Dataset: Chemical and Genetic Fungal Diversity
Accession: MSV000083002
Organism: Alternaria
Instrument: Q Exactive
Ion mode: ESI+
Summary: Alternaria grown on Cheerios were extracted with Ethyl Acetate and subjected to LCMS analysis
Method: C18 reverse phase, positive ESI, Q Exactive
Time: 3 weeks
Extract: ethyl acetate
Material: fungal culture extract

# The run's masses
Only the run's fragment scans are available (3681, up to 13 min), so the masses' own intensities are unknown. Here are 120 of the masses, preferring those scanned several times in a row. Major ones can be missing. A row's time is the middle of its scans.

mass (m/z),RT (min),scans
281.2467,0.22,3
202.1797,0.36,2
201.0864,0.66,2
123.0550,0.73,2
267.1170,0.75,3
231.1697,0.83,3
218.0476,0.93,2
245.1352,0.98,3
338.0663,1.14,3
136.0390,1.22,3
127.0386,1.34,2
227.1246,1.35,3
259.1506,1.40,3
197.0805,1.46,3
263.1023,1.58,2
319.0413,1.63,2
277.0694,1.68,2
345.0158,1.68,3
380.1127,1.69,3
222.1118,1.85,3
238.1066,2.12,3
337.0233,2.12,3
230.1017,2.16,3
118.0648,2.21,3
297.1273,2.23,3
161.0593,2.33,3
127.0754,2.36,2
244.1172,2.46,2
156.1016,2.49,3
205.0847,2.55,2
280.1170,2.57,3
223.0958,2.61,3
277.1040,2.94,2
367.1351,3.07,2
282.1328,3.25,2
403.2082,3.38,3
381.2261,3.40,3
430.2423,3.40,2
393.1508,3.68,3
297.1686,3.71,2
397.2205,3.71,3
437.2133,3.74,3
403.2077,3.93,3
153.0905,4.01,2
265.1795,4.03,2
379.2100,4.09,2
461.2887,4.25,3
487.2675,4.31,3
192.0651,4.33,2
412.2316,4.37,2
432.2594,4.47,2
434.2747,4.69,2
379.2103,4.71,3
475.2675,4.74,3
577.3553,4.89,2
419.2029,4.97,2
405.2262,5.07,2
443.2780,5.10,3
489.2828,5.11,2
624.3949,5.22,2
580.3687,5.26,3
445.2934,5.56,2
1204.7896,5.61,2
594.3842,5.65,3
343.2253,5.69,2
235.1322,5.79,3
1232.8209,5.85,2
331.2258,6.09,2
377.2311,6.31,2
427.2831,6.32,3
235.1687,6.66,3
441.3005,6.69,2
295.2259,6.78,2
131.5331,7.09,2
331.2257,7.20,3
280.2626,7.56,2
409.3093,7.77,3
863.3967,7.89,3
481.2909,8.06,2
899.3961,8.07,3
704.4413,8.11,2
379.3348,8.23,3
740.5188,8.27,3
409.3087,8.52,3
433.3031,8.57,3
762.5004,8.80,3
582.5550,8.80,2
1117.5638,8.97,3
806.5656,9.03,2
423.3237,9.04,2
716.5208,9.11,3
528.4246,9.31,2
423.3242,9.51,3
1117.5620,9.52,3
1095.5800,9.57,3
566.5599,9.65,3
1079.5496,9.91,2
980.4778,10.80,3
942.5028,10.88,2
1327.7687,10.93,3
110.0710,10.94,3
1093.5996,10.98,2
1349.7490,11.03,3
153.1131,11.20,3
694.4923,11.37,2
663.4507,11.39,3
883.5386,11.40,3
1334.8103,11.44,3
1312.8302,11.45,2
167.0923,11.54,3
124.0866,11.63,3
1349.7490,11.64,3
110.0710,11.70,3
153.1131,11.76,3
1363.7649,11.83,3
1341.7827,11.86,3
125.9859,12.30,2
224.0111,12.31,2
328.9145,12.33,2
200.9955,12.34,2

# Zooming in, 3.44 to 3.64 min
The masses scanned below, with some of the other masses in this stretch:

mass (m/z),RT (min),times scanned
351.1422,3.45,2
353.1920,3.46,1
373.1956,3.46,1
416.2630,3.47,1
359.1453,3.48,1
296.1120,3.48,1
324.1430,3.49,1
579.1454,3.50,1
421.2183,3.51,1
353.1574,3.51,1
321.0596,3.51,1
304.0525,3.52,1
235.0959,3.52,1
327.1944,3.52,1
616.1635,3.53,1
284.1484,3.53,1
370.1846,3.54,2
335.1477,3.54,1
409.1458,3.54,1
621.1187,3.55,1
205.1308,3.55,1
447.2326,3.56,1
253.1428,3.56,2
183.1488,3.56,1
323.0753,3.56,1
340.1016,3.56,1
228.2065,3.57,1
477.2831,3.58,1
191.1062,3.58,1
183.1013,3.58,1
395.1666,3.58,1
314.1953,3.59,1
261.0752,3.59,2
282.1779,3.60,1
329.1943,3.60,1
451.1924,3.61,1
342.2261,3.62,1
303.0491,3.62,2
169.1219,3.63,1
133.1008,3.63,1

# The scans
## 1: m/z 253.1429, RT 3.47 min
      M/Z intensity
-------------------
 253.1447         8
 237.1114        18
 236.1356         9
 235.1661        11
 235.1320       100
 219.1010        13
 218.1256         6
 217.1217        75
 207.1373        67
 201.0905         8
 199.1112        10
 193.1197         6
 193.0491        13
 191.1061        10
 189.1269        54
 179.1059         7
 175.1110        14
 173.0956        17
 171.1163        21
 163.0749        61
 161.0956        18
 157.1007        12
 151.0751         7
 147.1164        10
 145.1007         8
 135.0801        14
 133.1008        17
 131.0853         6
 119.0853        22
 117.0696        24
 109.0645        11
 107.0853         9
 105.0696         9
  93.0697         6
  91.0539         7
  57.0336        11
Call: Likely formula C14H20O4 ([M+H]+, ion C14H21O4+).
Fragment ions: 57.0336 C3H5O+; 91.0539 C7H7+; 93.0697 C7H9+; 105.0696 C8H9+; 107.0853 C8H11+; 109.0645 C7H9O+; 117.0696 C9H9+; 119.0853 C9H11+; 131.0853 C10H11+; 133.1008 C10H13+; 135.0801 C9H11O+; 145.1007 C11H13+; 147.1164 C11H15+; 151.0751 C9H11O2+; 157.1007 C12H13+; 161.0956 C11H13O+ (loss of C3H8O3); 163.0749 C10H11O2+ (loss of C4H10O2); 171.1163 C13H15+; 173.0956 C12H13O+; 175.1110 C12H15O+ (loss of C2H6O3); 179.1059 C11H15O2+ (loss of C3H6O2); 189.1269 C13H17O+ (loss of CH2O2 + H2O); 191.1061 C12H15O2+ (loss of C2H6O2); 199.1112 C14H15O+ (loss of 3 H2O); 201.0905 C13H13O2+; 207.1373 C13H19O2+ (loss of CH2O2); 217.1217 C14H17O2+ (loss of 2 H2O); 219.1010 C13H15O3+; 235.1320 C14H19O3+ (loss of H2O); 237.1114 C13H17O4+ (loss of CH4); 253.1447 C14H21O4+ precursor

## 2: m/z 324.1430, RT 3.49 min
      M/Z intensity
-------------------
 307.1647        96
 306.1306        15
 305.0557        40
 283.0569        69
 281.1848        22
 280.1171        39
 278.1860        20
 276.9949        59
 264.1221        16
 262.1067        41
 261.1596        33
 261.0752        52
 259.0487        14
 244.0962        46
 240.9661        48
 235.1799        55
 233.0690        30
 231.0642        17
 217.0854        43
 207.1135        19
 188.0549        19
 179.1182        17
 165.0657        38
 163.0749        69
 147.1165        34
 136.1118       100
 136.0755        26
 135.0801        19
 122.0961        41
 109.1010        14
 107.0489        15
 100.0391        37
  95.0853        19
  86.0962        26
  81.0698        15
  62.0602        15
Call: Reads as metal adduct ion.

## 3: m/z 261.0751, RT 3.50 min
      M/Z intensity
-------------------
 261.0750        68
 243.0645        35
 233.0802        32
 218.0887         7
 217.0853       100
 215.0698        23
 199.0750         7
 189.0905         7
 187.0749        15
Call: The ion is C14H13O5+.
Fragment ions: 187.0749 C12H11O2+ (loss of C2H2O3); 189.0905 C12H13O2+ (loss of C2O3); 199.0750 C13H11O2+ (loss of CH2O3); 215.0698 C13H11O3+ (loss of CH2O2); 217.0853 C13H13O3+ (loss of CO2); 233.0802 C13H13O4+ (loss of CO); 243.0645 C14H11O4+ (loss of H2O); 261.0750 C14H13O5+ precursor

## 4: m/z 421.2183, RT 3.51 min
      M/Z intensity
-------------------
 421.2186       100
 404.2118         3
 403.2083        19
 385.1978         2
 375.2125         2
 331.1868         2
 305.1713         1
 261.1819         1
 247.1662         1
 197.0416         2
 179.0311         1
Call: Likely formula C21H34O7 ([M+Na]+, ion C21H34NaO7+).
Fragment ions: 197.0416 C7H10NaO5+; 247.1662 C14H24NaO2+; 261.1819 C15H26NaO2+; 305.1713 C16H26NaO4+; 331.1868 C18H28NaO4+ (loss of C3H6O3); 375.2125 C20H32NaO5+ (loss of CH2O2); 403.2083 C21H32NaO6+ (loss of H2O); 421.2186 C21H34NaO7+ precursor

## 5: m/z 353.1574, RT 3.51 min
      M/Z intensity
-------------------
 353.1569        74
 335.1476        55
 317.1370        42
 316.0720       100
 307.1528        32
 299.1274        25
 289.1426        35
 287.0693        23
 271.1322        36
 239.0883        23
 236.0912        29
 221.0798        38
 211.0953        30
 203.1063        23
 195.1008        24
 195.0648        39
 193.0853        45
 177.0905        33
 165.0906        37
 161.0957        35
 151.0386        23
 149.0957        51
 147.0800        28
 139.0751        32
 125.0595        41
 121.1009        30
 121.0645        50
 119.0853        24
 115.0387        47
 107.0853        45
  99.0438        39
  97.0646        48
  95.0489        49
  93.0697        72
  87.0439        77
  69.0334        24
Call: Ion formula probably C18H25O7+.
Fragment ions: 69.0334 C4H5O+; 87.0439 C4H7O2+; 93.0697 C7H9+; 95.0489 C6H7O+; 97.0646 C6H9O+; 99.0438 C5H7O2+; 107.0853 C8H11+; 115.0387 C5H7O3+; 119.0853 C9H11+; 121.0645 C8H9O+; 121.1009 C9H13+; 125.0595 C7H9O2+; 139.0751 C8H11O2+; 147.0800 C10H11O+; 149.0957 C10H13O+; 151.0386 C8H7O3+; 161.0957 C11H13O+; 165.0906 C10H13O2+; 177.0905 C11H13O2+; 193.0853 C11H13O3+; 195.0648 C10H11O4+; 195.1008 C11H15O3+; 203.1063 C13H15O2+; 211.0953 C11H15O4+; 221.0798 C12H13O4+; 271.1322 C17H19O3+; 289.1426 C17H21O4+ (loss of CH2O2 + H2O); 299.1274 C18H19O4+ (loss of 3 H2O); 307.1528 C17H23O5+ (loss of CH2O2); 317.1370 C18H21O5+ (loss of 2 H2O); 335.1476 C18H23O6+ (loss of H2O); 353.1569 C18H25O7+ precursor

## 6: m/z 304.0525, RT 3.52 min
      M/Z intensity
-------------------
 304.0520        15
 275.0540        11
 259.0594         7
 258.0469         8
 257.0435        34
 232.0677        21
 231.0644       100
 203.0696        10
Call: The ion is C15H11O7+. What was isolated is the M+1 isotope of that ion.

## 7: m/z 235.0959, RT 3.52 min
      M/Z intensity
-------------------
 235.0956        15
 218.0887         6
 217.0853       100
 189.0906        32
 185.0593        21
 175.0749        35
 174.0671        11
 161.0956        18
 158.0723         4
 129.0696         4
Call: Likely formula C13H14O4 ([M+H]+, ion C13H15O4+).
Fragment ions: 161.0956 C11H13O+ (loss of C2H2O3); 174.0671 C11H10O2+•; 175.0749 C11H11O2+ (loss of C2H4O2); 185.0593 C12H9O2+; 189.0906 C12H13O2+ (loss of CH2O2); 217.0853 C13H13O3+ (loss of H2O); 235.0956 C13H15O4+ precursor

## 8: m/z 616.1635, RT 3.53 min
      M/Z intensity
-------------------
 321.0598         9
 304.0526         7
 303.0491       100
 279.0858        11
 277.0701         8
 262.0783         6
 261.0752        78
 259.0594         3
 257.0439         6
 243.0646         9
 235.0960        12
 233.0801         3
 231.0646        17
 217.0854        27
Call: Likely formula C29H26O14 ([M+NH4]+, ion C29H30NO14+). A better scan would help confirm this.
Fragment ions: 217.0854 C13H13O3+; 231.0646 C13H11O4+; 235.0960 C13H15O4+; 243.0646 C14H11O4+; 257.0439 C14H9O5+; 261.0752 C14H13O5+; 277.0701 C14H13O6+; 279.0858 C14H15O6+; 303.0491 C15H11O7+; 321.0598 C15H13O8+

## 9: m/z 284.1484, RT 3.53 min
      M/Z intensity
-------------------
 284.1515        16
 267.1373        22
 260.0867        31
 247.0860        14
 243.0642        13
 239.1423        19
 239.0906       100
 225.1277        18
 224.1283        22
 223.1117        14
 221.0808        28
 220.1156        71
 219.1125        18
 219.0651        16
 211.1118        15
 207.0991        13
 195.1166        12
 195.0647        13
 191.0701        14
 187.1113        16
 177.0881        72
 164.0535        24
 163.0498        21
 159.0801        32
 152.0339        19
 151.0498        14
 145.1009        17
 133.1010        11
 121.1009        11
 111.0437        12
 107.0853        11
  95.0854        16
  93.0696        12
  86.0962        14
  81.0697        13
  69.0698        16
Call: Ion formula probably C14H22NO5+.
Fragment ions: 69.0698 C5H9+; 81.0697 C6H9+; 86.0962 C5H12N+; 93.0696 C7H9+; 95.0854 C7H11+; 107.0853 C8H11+; 111.0437 C6H7O2+; 121.1009 C9H13+; 133.1010 C10H13+; 145.1009 C11H13+; 152.0339 C7H6NO3+; 159.0801 C11H11O+; 187.1113 C13H15O+; 191.0701 C11H11O3+; 195.0647 C10H11O4+ (loss of C4H11NO); 221.0808 C12H13O4+; 224.1283 C12H18NO3+ (loss of C2H4O2); 239.0906 C12H15O5+ (loss of C2H7N); 284.1515 C14H22NO5+ precursor

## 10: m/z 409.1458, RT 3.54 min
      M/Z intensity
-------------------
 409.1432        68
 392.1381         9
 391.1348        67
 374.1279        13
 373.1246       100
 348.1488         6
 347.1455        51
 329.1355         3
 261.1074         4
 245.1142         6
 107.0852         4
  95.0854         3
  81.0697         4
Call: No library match. No confident formula. Precursor loses H2O to 391.1348, 2 H2O to 373.1246.

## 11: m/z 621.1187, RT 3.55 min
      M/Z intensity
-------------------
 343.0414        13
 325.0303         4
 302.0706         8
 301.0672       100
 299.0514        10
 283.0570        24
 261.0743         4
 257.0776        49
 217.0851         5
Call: Appears at about the same time as scan 8, and the two masses fit one molecule, C29H26O14, as [M+NH4]+ there and [M+Na]+ here. The ion is then C29H26NaO14+.
Fragment ions: 217.0851 C13H13O3+; 257.0776 C13H14NaO4+; 283.0570 C14H12NaO5+; 299.0514 C14H12NaO6+; 301.0672 C14H14NaO6+; 343.0414 C15H12NaO8+

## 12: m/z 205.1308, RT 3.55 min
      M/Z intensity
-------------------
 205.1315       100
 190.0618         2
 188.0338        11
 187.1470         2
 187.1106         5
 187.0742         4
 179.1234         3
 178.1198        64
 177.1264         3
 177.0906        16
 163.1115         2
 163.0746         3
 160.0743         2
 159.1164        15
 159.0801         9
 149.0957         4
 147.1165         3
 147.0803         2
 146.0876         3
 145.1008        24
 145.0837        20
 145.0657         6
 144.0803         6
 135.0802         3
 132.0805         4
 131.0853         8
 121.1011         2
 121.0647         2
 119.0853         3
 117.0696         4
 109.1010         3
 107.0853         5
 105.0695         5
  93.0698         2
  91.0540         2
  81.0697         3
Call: Ion formula probably C10H18N2NaO+. A better scan would help confirm this.

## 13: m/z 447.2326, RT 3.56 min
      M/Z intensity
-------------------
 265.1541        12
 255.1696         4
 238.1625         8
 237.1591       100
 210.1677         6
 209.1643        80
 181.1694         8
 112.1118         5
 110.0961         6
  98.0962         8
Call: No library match. Candidate ion formulas, none certain: C20H35N2O9+ 0.59. Under C20H35N2O9+: peaks explained: 265.1541 C14H21N2O3+, 237.1591 C13H21N2O2+, 209.1643 C12H21N2O+, 181.1694 C11H21N2+, 112.1118 C7H14N+, 110.0961 C7H12N+, 98.0962 C6H12N+.

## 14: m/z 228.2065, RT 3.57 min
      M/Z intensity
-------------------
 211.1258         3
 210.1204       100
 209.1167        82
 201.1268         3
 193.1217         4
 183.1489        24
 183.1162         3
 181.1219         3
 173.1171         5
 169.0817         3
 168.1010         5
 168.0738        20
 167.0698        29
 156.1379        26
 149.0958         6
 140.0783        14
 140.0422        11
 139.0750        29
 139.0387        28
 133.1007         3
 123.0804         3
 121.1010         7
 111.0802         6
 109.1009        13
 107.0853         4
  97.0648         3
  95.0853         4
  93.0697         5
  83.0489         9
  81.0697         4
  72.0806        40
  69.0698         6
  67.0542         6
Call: The ion is C12H26N3O+. A better scan would help confirm this. Some main peaks are unassigned, so the spectrum may be mixed.

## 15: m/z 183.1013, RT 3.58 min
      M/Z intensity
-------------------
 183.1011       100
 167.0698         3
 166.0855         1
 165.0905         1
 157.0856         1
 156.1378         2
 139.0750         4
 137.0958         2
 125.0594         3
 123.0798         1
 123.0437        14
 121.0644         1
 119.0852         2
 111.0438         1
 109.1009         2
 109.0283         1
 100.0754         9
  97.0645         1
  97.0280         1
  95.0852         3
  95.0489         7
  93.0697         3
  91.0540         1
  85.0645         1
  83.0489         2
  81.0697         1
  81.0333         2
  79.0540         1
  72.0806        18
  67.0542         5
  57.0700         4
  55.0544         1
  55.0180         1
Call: The ion is C10H15O3+.
Fragment ions: 55.0180 C3H3O+; 55.0544 C4H7+; 57.0700 C4H9+; 67.0542 C5H7+; 79.0540 C6H7+; 81.0333 C5H5O+; 81.0697 C6H9+; 83.0489 C5H7O+; 85.0645 C5H9O+ (loss of C5H6O2); 91.0540 C7H7+ (loss of C3H8O3); 93.0697 C7H9+ (loss of C3H6O3); 95.0489 C6H7O+ (loss of C4H8O2); 95.0852 C7H11+ (loss of C3H4O3); 109.1009 C8H13+ (loss of C2H2O3); 111.0438 C6H7O2+ (loss of C4H8O); 119.0852 C9H11+ (loss of CH2O2 + H2O); 121.0644 C8H9O+ (loss of C2H6O2); 123.0437 C7H7O2+ (loss of C3H8O); 123.0798 C8H11O+ (loss of C2H4O2); 125.0594 C7H9O2+ (loss of C3H6O); 137.0958 C9H13O+ (loss of CH2O2); 139.0750 C8H11O2+ (loss of C2H4O); 165.0905 C10H13O2+ (loss of H2O); 167.0698 C9H11O3+ (loss of CH4); 183.1011 C10H15O3+ precursor

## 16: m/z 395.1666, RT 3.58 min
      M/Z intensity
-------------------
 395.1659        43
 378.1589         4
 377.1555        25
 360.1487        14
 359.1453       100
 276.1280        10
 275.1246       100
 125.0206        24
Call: Likely formula C18H28O8 ([M+Na]+, ion C18H28NaO8+).
Fragment ions: 125.0206 C4H6NaO3+; 275.1246 C14H20NaO4+; 377.1555 C18H26NaO7+ (loss of H2O); 395.1659 C18H28NaO8+ precursor

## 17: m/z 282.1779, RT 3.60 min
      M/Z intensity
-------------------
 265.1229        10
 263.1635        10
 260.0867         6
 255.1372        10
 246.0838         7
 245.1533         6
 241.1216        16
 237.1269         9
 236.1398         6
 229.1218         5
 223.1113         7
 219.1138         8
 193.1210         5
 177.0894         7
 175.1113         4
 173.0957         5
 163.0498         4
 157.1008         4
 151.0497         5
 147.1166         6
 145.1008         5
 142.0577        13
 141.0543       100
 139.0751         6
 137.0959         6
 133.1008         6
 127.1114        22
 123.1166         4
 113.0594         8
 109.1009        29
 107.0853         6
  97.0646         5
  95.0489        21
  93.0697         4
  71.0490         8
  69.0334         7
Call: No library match. No confident formula. Fragments with one fitting formula: 127.1114 C8H15O+, 113.0594 C6H9O2+, 109.1009 C8H13+, 71.0490 C4H7O+, 69.0334 C4H5O+.

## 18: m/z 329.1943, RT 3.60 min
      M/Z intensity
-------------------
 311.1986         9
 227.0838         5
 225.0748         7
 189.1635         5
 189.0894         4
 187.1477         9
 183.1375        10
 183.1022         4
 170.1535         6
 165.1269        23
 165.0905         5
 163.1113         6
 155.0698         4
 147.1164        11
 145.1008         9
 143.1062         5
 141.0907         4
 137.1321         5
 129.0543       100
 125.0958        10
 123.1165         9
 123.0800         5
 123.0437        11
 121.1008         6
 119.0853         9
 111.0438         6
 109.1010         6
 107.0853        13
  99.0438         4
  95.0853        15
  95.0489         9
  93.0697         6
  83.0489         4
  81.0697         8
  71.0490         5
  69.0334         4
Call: Ion formula probably C17H29O6+.
Fragment ions: 69.0334 C4H5O+; 71.0490 C4H7O+; 81.0697 C6H9+; 83.0489 C5H7O+; 93.0697 C7H9+; 95.0489 C6H7O+; 95.0853 C7H11+; 99.0438 C5H7O2+; 107.0853 C8H11+; 109.1010 C8H13+; 111.0438 C6H7O2+; 119.0853 C9H11+; 121.1008 C9H13+; 123.0437 C7H7O2+; 123.0800 C8H11O+; 123.1165 C9H15+; 125.0958 C8H13O+; 129.0543 C6H9O3+; 137.1321 C10H17+; 143.1062 C8H15O2+; 145.1008 C11H13+; 147.1164 C11H15+; 155.0698 C8H11O3+; 163.1113 C11H15O+; 165.0905 C10H13O2+; 165.1269 C11H17O+; 183.1375 C11H19O2+; 187.1477 C14H19+; 189.1635 C14H21+

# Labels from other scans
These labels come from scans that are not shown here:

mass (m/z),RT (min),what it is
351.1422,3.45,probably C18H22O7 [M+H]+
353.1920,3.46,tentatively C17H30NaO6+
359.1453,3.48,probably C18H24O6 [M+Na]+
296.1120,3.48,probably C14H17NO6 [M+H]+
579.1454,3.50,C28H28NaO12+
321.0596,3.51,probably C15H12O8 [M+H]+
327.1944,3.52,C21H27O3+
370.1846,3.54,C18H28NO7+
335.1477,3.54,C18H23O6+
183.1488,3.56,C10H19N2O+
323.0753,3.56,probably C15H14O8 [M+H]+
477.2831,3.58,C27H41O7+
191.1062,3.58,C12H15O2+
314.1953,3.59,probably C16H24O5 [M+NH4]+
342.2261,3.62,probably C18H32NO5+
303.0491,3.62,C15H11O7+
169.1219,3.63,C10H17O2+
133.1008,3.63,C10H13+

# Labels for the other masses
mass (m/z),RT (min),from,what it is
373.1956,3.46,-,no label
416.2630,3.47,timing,probably [M+NH4]+ of the molecule that gives 421.2183 (C21H34O7)
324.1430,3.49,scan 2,probably a metal adduct ion
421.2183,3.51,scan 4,probably C21H34O7 [M+Na]+
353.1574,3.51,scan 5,tentatively C18H25O7+
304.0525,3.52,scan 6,perhaps an isotope peak of C15H11O7+
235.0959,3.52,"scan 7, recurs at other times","probably C13H14O4 [M+H]+ (perhaps background, or a peak's tail)"
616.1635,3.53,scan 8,probably C29H26O14 [M+NH4]+
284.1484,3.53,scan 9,tentatively C14H22NO5+
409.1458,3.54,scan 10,no label
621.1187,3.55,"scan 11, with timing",probably [M+Na]+ of the molecule that gives 616.1635 (C29H26O14)
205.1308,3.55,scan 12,tentatively C10H18N2NaO+
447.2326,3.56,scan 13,no label
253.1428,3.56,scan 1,probably C14H20O4 [M+H]+
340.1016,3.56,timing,probably [M+NH4]+ of the molecule that gives 323.0753 (C15H14O8)
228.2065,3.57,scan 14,probably C12H26N3O+ (the spectrum may be mixed)
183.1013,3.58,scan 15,C10H15O3+
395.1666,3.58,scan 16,probably C18H28O8 [M+Na]+
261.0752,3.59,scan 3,C14H13O5+
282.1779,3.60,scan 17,no label
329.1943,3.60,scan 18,tentatively C17H29O6+
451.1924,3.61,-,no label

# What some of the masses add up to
- At 3.51 min, 2 masses probably come from one molecule, C21H34O7: 421.2183 [M+Na]+ and 416.2630 [M+NH4]+.
- At 3.53 min, 2 masses probably come from one molecule, C29H26O14: 616.1635 [M+NH4]+ and 621.1187 [M+Na]+.
- At 3.56 min, 2 masses probably come from one molecule, C15H14O8: 323.0753 [M+H]+ and 340.1016 [M+NH4]+.